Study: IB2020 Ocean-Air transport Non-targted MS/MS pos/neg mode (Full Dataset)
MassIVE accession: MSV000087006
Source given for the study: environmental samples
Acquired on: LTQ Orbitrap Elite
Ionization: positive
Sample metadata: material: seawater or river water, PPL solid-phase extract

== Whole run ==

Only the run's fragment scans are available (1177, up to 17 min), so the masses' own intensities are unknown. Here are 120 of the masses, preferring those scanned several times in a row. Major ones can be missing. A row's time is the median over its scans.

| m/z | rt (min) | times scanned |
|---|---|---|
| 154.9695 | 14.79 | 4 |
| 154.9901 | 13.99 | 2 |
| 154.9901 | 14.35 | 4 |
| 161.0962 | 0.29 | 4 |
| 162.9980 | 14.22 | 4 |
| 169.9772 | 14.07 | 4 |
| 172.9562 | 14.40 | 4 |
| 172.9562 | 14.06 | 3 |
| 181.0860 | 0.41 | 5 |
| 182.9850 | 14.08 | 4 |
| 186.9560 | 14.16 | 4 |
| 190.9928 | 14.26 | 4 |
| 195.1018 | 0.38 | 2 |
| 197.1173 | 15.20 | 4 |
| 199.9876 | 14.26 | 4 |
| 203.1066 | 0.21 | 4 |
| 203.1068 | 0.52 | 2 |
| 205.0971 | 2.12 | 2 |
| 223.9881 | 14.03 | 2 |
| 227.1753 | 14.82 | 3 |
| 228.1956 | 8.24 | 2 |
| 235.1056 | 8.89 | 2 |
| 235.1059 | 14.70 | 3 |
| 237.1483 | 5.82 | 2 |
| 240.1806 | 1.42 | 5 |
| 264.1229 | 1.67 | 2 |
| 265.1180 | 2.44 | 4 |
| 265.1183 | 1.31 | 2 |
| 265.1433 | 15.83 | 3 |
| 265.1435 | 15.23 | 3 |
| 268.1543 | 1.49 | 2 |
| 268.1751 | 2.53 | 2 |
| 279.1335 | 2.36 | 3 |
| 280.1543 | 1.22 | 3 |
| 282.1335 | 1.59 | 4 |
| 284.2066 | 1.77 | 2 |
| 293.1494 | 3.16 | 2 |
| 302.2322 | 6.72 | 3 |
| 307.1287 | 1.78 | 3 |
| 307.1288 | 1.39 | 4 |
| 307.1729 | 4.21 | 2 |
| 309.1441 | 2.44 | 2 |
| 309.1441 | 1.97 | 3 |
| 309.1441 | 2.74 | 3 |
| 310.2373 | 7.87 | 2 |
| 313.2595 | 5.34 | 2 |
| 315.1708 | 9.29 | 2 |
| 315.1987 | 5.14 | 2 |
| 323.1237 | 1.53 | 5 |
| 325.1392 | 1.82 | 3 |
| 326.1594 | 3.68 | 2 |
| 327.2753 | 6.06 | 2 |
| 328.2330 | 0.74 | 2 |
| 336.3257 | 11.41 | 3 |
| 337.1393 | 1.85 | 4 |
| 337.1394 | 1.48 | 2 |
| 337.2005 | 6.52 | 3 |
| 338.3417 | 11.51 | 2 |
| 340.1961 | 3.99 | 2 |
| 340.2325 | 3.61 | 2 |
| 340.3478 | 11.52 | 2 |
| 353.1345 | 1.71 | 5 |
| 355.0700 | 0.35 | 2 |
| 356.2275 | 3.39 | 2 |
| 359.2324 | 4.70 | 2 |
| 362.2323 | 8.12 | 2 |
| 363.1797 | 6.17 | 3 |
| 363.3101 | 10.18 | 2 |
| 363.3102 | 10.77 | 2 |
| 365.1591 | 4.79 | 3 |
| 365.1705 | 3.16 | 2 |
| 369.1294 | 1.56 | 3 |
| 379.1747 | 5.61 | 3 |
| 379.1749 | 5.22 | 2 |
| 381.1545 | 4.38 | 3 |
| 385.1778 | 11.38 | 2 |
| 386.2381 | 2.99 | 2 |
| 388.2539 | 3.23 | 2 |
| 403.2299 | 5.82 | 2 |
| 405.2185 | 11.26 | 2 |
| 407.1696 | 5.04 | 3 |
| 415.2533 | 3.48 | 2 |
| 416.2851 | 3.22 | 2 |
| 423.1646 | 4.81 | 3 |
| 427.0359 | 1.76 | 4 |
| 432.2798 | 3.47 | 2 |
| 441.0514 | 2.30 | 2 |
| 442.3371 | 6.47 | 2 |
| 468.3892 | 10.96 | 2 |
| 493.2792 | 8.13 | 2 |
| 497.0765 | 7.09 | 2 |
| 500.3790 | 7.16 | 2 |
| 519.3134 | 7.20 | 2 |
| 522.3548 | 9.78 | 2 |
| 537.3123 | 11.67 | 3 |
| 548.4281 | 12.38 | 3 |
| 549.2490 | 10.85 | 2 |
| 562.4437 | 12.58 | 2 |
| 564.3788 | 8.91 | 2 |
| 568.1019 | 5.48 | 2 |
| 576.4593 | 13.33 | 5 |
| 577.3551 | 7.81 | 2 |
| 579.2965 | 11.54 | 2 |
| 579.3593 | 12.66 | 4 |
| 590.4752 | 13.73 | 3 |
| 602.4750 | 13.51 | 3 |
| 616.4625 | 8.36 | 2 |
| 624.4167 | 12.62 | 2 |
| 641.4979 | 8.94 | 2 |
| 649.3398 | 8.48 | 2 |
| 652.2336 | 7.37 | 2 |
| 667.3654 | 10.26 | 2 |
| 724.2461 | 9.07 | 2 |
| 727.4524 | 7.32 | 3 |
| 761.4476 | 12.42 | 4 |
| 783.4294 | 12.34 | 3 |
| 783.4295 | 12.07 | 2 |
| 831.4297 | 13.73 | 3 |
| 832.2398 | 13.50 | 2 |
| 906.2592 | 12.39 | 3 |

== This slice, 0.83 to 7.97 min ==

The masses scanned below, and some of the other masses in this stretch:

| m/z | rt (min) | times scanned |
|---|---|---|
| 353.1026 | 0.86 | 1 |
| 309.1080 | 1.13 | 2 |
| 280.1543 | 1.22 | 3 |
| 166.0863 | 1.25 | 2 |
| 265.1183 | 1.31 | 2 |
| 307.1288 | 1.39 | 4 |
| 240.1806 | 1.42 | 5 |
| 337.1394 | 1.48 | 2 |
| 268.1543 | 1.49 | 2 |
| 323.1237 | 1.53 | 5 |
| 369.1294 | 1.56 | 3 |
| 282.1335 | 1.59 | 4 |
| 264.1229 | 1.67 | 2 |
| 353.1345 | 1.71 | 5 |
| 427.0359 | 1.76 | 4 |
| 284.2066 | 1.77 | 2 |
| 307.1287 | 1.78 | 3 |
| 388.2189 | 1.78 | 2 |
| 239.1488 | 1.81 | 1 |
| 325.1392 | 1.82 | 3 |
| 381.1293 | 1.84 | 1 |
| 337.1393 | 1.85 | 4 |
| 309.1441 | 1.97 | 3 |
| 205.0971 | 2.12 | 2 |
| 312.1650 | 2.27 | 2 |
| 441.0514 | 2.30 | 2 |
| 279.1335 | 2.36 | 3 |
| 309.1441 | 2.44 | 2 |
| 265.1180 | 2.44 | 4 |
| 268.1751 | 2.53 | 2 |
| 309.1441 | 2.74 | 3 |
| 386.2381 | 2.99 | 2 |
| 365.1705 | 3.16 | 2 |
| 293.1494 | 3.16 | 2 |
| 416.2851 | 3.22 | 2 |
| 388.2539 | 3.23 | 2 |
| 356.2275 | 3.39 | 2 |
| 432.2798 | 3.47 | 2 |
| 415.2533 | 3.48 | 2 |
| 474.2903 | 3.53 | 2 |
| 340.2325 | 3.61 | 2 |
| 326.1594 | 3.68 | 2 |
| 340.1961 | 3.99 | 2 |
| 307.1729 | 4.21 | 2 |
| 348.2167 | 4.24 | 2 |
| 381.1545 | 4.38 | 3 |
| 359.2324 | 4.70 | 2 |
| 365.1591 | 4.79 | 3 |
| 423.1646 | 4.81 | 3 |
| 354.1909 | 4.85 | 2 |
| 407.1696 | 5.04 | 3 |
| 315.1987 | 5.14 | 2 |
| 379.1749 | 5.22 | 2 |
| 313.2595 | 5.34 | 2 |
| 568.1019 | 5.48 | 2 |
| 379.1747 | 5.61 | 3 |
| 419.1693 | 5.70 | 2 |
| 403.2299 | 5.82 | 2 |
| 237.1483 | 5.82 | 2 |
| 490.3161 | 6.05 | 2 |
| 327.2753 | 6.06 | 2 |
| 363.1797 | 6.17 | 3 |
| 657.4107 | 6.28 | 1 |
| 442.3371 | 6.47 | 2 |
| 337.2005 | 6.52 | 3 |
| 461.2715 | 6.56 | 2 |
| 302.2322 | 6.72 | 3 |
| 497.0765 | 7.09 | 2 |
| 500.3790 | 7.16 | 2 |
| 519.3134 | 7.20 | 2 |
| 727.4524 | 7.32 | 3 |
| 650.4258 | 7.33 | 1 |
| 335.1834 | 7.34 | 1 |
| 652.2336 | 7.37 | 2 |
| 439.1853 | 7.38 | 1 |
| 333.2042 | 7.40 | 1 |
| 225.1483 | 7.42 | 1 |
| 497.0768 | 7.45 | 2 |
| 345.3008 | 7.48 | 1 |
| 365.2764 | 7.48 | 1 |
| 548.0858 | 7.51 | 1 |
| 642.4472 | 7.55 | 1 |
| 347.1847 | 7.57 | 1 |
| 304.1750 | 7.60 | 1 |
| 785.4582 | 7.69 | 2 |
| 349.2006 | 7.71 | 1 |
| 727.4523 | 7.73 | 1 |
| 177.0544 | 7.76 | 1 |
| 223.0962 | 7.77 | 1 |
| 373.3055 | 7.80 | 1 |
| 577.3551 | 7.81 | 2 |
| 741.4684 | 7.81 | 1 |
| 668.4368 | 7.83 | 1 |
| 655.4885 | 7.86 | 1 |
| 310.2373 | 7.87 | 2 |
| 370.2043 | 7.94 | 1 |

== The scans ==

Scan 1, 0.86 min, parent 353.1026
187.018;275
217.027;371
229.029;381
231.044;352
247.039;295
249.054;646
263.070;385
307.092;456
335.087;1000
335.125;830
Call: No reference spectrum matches. Formula: undetermined.

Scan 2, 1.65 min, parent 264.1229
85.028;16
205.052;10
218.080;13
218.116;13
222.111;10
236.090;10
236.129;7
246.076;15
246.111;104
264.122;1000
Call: Likely formula C14H17NO4 ([M+H]+, ion C14H18NO4+).
Fragment ions:
85.028: C4H5O2+
218.080: C12H12NO3+ (C2H6O lost)
218.116: C13H16NO2+ (CH2O2 lost)
222.111: C12H16NO3+ (C2H2O lost)
246.111: C14H16NO3+ (H2O lost)
264.122: C14H18NO4+ precursor

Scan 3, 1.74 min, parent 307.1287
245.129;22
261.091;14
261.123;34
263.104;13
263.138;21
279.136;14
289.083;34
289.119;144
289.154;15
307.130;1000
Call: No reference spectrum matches. Formula: undetermined. Mass differences fit CO2 to 263.138, CH2O2 to 261.123.

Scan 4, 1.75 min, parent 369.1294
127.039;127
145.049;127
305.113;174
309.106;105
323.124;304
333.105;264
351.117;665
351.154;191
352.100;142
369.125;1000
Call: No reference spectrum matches. Formula: undetermined. Mass differences fit H2O to 351.117, CH2O2 to 323.124, C2H4O2 to 309.106, CH2O2 + H2O to 305.113. By mass alone: 145.049 C6H9O4+, 127.039 C6H7O3+.

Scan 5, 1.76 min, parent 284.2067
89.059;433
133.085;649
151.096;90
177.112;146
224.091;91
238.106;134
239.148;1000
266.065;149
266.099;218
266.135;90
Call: Likely formula C12H26O6 ([M+NH4]+, ion C12H30NO6+). Likely class: Organooxygen compounds.
Possible structures for C12H26O6 [M+NH4]+ (probability):
3,6,9,12,15-Pentaoxaheptadecan-1-ol, CCOCCOCCOCCOCCOCCO, p=0.41
something else, p=0.59
Fragment ions:
89.059: C4H9O2+
133.085: C6H13O3+
151.096: C6H15O4+
239.148: C10H23O6+ (C2H7N lost)

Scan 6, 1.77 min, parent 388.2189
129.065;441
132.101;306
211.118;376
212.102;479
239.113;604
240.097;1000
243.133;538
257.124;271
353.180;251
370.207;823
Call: Likely formula C16H29N5O6 ([M+H]+, ion C16H30N5O6+).
Possible structures for C16H29N5O6 [M+H]+ (probability):
Gln-Gln-Leu, CC(C)CC(NC(=O)C(CCC(N)=O)NC(=O)C(N)CCC(N)=O)C(=O)O, p=0.28
Gln-Gln-Ile, CCC(C)C(NC(=O)C(CCC(N)=O)NC(=O)C(N)CCC(N)=O)C(=O)O, p=0.15
something else, p=0.57
Fragment ions:
129.065: C5H9N2O2+
132.101: C6H14NO2+
211.118: C9H15N4O2+
212.102: C9H14N3O3+
239.113: C10H15N4O3+
240.097: C10H14N3O4+
243.133: C11H19N2O4+
257.124: C10H17N4O4+
353.180: C16H25N4O5+ (H2O + NH3 lost)
370.207: C16H28N5O5+ (H2O lost)

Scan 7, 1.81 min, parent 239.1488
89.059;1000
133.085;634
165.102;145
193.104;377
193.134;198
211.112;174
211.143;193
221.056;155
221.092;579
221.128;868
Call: [M+H]+ of C10H22O6; a weak lead is pentaethylene glycol, OCCOCCOCCOCCOCCO or something close to it.

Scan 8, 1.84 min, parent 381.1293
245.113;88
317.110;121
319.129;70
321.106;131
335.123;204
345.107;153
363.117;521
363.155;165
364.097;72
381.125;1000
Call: Likely metal adduct ion.

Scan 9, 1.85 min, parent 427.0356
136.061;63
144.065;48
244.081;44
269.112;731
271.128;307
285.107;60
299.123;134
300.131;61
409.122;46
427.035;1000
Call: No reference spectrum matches. Formula: undetermined. By mass alone: 144.065 C6H10NO3+, 136.061 C5H6N5+.

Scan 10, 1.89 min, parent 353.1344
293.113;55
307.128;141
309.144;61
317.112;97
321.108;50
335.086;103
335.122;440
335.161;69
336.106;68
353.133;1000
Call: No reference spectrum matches. Candidate ion formulas, none certain: C17H25N2O2S2+ 0.34. Mass differences fit NH3 to 336.106, H2O to 335.122, 2 H2O to 317.112, CH2O2 to 307.128.

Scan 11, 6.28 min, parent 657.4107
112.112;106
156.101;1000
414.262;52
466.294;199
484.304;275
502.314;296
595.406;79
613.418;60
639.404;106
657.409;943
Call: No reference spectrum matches. Formula: undetermined. By mass alone: 156.101 C8H14NO2+, 112.112 C7H14N+.

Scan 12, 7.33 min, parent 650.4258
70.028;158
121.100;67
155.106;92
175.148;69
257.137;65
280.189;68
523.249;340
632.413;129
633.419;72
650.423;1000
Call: Tentative composition C36H60NO9+.
Fragment ions:
70.028: C3H4NO+
121.100: C9H13+
155.106: C9H15O2+
175.148: C13H19+
257.137: C13H21O5+
280.189: C16H26NO3+
632.413: C36H58NO8+ (H2O lost)
633.419: C36H59NO8+•
650.423: C36H60NO9+ precursor

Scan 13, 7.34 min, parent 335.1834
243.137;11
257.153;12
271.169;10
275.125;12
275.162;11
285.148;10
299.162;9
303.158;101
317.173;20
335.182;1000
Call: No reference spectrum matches. Formula: undetermined. Mass differences fit C2H4O2 to 275.162.

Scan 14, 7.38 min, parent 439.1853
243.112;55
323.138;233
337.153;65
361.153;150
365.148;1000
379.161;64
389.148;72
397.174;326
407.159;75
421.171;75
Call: Likely formula C24H26N2O6 ([M+H]+, ion C24H27N2O6+).
Fragment ions:
243.112: C14H15N2O2+
323.138: C19H19N2O3+
337.153: C20H21N2O3+
361.153: C22H21N2O3+ (C2H6O3 lost)
365.148: C21H21N2O4+ (C3H6O2 lost)
389.148: C23H21N2O4+
397.174: C22H25N2O5+ (C2H2O lost)
407.159: C23H23N2O5+ (CH4O lost)

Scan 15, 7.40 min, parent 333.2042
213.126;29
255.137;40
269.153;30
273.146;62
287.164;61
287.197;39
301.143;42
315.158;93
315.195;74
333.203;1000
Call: Tentative composition C20H29O4+. A better scan would help confirm this.
Fragment ions:
213.126: C15H17O+
255.137: C17H19O2+
269.153: C18H21O2+
315.195: C20H27O3+ (H2O lost)
333.203: C20H29O4+ precursor

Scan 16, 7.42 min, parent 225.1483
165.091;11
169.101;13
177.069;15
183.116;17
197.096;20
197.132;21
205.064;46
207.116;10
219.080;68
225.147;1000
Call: The ion is C13H21O3+. A better scan would help confirm this.

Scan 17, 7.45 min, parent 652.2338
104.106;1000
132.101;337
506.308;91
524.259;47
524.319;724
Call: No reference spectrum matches. Formula: undetermined. By mass alone: 132.101 C6H14NO2+, 104.106 C5H14NO+. Possible markers: 104.106 (choline).

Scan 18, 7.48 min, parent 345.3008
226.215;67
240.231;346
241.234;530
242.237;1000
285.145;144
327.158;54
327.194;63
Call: Tentative composition C19H39N2O3+. What was isolated is the M+2 isotope of that ion.

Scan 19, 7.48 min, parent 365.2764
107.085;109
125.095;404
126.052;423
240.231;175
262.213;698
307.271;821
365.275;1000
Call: Likely Lauramidopropyl betaine, CCCCCCCCCCCC(=O)NCCC[N+](C)(C)CC(=O)[O-] or a close isomer (C19H38N2O3, [M+Na]+).
Fragment ions:
107.085: C8H11+
125.095: C8H13O+
126.052: C4H9NNaO2+
240.231: C15H30NO+
262.213: C15H29NNaO+
307.271: C17H36N2NaO+ (C2H2O2 lost)
365.275: C19H38N2NaO3+ precursor

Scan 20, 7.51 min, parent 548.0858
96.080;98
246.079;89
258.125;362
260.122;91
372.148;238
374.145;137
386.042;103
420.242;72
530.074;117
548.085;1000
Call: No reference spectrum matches. Formula: undetermined. Mass differences fit H2O to 530.074. By mass alone: 96.080 C6H10N+.

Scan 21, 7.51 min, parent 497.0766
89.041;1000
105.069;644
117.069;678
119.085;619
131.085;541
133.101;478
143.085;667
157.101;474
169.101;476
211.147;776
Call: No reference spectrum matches. Formula: undetermined. By mass alone: 169.101 C13H13+, 157.101 C12H13+, 143.085 C11H11+, 133.101 C10H13+, 131.085 C10H11+, 119.085 C9H11+, 117.069 C9H9+, 105.069 C8H9+.

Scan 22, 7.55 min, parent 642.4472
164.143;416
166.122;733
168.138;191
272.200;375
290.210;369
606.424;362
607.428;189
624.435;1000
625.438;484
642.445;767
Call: Likely formula C37H59N3O6 ([M+H]+, ion C37H60N3O6+).
Fragment ions:
164.143: C11H18N+
166.122: C10H16NO+
168.138: C10H18NO+
272.200: C18H26NO+
290.210: C18H28NO2+
606.424: C37H56N3O4+ (2 H2O lost)
624.435: C37H58N3O5+ (H2O lost)
642.445: C37H60N3O6+ precursor

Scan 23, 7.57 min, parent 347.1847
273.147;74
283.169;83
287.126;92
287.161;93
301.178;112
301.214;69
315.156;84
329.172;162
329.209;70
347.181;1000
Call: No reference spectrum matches. Formula: undetermined. Mass differences fit H2O to 329.172, CH4O to 315.156, CH2O2 to 301.178, CH2O2 + H2O to 283.169.

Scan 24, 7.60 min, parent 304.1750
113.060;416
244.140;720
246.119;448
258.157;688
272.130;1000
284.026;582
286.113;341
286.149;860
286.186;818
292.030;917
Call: Tentative composition C14H26NO6+. A better scan would help confirm this.

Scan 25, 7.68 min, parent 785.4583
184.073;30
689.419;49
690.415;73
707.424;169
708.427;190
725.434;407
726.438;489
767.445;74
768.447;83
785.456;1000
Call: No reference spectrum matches. Formula: undetermined. Mass differences fit H2O to 767.445, C2H4O2 to 725.434.

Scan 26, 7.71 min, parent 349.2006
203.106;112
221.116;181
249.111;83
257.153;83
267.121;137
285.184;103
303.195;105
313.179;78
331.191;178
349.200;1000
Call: Likely formula C20H28O5 ([M+H]+, ion C20H29O5+).
Fragment ions:
203.106: C13H15O2+
221.116: C13H17O3+
249.111: C14H17O4+
257.153: C17H21O2+ (C3H8O3 lost)
267.121: C14H19O5+ (C6H10 lost)
285.184: C19H25O2+ (CH2O2 + H2O lost)
303.195: C19H27O3+ (CH2O2 lost)
313.179: C20H25O3+ (2 H2O lost)
349.200: C20H29O5+ precursor

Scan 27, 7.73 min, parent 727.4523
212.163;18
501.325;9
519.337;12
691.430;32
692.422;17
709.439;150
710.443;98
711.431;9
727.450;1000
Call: Likely formula C41H62N2O9 ([M+H]+, ion C41H63N2O9+).
Fragment ions:
212.163: C12H22NO2+
691.430: C41H59N2O7+ (2 H2O lost)
709.439: C41H61N2O8+ (H2O lost)
727.450: C41H63N2O9+ precursor

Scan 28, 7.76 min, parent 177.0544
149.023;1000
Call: Tentatively Monoethyl phthalate, CCOC(=O)c1ccccc1C(=O)O (C10H10O4, [M+H-H2O]+).
Possible structures for C10H10O4 [M+H-H2O]+ (probability):
Monoethyl phthalate, CCOC(=O)c1ccccc1C(=O)O, p=0.63
something else, p=0.37
Fragment ions:
149.023: C8H5O3+ (C2H4 lost)

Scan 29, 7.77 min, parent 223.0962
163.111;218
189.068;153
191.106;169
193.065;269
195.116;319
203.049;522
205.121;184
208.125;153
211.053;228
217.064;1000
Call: The ion is C12H15O4+. A better scan would help confirm this.

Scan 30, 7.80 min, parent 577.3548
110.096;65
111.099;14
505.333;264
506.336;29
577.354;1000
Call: Likely formula C27H54O11 ([M+Na]+, ion C27H54NaO11+).
Possible structures for C27H54O11 [M+Na]+ (probability):
CCCCCCCCOCCOCCOCCOCCOCCOCCOCCOCCOCCC(=O)O, p=0.49
something else, p=0.51

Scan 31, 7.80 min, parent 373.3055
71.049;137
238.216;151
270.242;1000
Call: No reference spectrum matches. Candidate ion formulas, none certain: C20H41N2O4+ 0.82. If right, neutral C20H40N2O4, [M+H]+. If C20H41N2O4+: fragments: 270.242 C16H32NO2+, 238.216 C15H28NO+, 71.049 C4H7O+.

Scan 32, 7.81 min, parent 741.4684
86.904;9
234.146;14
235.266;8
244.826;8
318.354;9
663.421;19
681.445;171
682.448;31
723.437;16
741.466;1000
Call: Tentative composition C45H66NaO7+. A better scan would help confirm this.
Fragment ions:
663.421: C39H60NaO7+ (C6H6 lost)
681.445: C43H62NaO5+ (C2H4O2 lost)
741.466: C45H66NaO7+ precursor

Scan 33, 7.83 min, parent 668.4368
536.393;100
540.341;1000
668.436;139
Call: Tentative composition C36H62NO10+. The call may need more than this one scan.
Fragment ions:
536.393: C31H54NO6+
540.341: C33H48O6+•
668.436: C36H62NO10+ precursor

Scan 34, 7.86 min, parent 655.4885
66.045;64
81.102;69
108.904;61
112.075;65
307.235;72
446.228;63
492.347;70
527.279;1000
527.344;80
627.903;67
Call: The ion is C36H67N2O8+. This ion alone may not settle the call. Some main peaks are unassigned, so the spectrum may be mixed.

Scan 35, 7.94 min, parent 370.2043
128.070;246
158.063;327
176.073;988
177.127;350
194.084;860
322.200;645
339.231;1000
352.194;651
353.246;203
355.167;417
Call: Tentative composition C19H32NO4S+.
Fragment ions:
128.070: C6H10NO2+
158.063: C7H12NOS+
176.073: C7H14NO2S+
177.127: C12H17O+
194.084: C7H16NO3S+
322.200: C18H28NO4+ (CH4S lost)
352.194: C19H30NO3S+ (H2O lost)

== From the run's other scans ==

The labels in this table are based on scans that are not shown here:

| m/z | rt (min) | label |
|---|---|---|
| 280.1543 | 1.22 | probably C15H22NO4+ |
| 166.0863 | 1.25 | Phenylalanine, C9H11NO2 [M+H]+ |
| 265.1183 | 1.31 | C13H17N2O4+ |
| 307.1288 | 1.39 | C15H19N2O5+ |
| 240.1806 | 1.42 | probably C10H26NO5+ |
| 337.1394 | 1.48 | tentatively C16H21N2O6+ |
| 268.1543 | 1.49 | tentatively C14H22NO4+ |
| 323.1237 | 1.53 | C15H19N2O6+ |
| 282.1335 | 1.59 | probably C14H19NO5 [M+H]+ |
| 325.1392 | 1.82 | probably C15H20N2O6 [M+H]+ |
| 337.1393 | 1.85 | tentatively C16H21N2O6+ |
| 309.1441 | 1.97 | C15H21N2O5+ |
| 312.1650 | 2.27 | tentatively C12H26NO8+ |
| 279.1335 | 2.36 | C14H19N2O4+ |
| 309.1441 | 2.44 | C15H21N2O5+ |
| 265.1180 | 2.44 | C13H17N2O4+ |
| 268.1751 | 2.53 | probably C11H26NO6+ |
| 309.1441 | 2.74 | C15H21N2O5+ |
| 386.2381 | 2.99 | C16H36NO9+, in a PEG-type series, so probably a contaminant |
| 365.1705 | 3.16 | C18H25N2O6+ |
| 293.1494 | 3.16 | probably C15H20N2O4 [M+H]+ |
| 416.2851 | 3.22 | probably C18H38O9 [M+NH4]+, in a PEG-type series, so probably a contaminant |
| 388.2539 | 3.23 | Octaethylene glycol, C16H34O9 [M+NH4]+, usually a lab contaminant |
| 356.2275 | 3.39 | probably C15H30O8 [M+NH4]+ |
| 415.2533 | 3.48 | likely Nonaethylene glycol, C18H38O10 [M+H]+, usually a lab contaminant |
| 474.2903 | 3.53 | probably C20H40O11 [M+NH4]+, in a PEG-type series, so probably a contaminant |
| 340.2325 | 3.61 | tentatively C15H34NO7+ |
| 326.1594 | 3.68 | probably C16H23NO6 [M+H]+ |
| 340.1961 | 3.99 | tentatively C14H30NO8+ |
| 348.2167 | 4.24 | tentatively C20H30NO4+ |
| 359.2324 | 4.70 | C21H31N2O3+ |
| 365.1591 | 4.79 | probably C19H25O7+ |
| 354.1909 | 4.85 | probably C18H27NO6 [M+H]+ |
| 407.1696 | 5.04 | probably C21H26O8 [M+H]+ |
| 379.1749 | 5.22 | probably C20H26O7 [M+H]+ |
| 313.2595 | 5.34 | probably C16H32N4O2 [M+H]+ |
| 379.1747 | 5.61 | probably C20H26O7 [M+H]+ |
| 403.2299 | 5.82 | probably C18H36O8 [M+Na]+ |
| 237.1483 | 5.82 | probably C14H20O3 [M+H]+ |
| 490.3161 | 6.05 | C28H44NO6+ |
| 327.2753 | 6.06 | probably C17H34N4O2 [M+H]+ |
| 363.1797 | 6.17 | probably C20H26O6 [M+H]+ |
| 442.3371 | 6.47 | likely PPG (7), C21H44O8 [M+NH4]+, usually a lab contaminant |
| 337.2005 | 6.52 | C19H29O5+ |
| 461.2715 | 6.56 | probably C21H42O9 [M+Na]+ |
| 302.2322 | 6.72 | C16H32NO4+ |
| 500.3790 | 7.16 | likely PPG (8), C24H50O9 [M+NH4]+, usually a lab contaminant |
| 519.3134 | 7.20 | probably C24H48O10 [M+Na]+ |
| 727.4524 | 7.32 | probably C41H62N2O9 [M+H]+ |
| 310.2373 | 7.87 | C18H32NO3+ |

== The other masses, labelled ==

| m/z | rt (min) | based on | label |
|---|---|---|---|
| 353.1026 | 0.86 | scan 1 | not assigned |
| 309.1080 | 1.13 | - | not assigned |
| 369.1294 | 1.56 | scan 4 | not assigned |
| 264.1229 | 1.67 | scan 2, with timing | probably [M+H-H2O]+ of the molecule that gives 282.1335 (C14H19NO5) |
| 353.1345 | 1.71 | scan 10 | not assigned |
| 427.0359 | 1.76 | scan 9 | not assigned |
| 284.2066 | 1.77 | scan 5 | probably C12H26O6 [M+NH4]+ |
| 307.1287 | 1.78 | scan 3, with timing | probably [M+H-H2O]+ of the molecule that gives 325.1392 (C15H20N2O6) |
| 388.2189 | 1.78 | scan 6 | probably C16H29N5O6 [M+H]+ |
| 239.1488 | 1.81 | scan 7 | tentatively pentaethylene glycol or an isomer, C10H22O6 [M+H]+, usually a lab contaminant |
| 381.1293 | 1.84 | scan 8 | probably a metal adduct ion |
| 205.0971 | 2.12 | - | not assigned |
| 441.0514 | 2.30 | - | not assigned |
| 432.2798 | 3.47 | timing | probably [M+NH4]+ of the molecule that gives 415.2533 (likely Nonaethylene glycol), usually a lab contaminant |
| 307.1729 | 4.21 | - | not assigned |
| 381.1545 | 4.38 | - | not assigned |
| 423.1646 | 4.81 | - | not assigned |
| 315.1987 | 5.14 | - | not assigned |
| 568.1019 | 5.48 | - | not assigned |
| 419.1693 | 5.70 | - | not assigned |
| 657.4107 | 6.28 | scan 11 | not assigned |
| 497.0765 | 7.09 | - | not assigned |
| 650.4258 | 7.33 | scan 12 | tentatively C36H60NO9+ |
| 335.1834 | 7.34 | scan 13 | not assigned |
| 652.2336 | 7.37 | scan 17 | not assigned |
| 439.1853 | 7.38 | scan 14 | probably C24H26N2O6 [M+H]+ |
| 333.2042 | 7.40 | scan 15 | tentatively C20H29O4+ |
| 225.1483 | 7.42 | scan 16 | probably C13H21O3+ |
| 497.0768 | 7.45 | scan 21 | not assigned |
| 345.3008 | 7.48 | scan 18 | perhaps an isotope peak of C19H39N2O3+ |
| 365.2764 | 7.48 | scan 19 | likely Lauramidopropyl betaine or an isomer, C19H38N2O3 [M+Na]+, usually a lab contaminant |
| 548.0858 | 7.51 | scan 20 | not assigned |
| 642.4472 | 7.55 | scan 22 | probably C37H59N3O6 [M+H]+ |
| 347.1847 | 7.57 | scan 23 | not assigned |
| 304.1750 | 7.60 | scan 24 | tentatively C14H26NO6+ |
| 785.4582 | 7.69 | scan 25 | not assigned |
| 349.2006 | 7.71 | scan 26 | probably C20H28O5 [M+H]+ |
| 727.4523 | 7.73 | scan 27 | probably C41H62N2O9 [M+H]+ |
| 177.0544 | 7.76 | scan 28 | tentatively Monoethyl phthalate, C10H10O4 [M+H-H2O]+, usually a lab contaminant |
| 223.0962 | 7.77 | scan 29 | probably C12H15O4+ |
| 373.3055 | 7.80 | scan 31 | not assigned |
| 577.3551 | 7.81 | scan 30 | probably C27H54O11 [M+Na]+ |
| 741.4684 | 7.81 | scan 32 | tentatively C45H66NaO7+ |
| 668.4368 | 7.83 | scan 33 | tentatively C36H62NO10+ |
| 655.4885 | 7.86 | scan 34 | probably C36H67N2O8+ (the spectrum may be mixed) |
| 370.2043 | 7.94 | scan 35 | tentatively C19H32NO4S+ |

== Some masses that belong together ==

- At 1.59 min, 2 masses probably come from one molecule, C14H19NO5: 282.1335 [M+H]+ and 264.1229 [M+H-H2O]+.
- At 1.82 min, 2 masses probably come from one molecule, C15H20N2O6: 325.1392 [M+H]+ and 307.1287 [M+H-H2O]+.
- At 3.48 min, 2 masses probably come from one molecule, likely Nonaethylene glycol (C18H38O10), usually a lab contaminant: 415.2533 [M+H]+ and 432.2798 [M+NH4]+.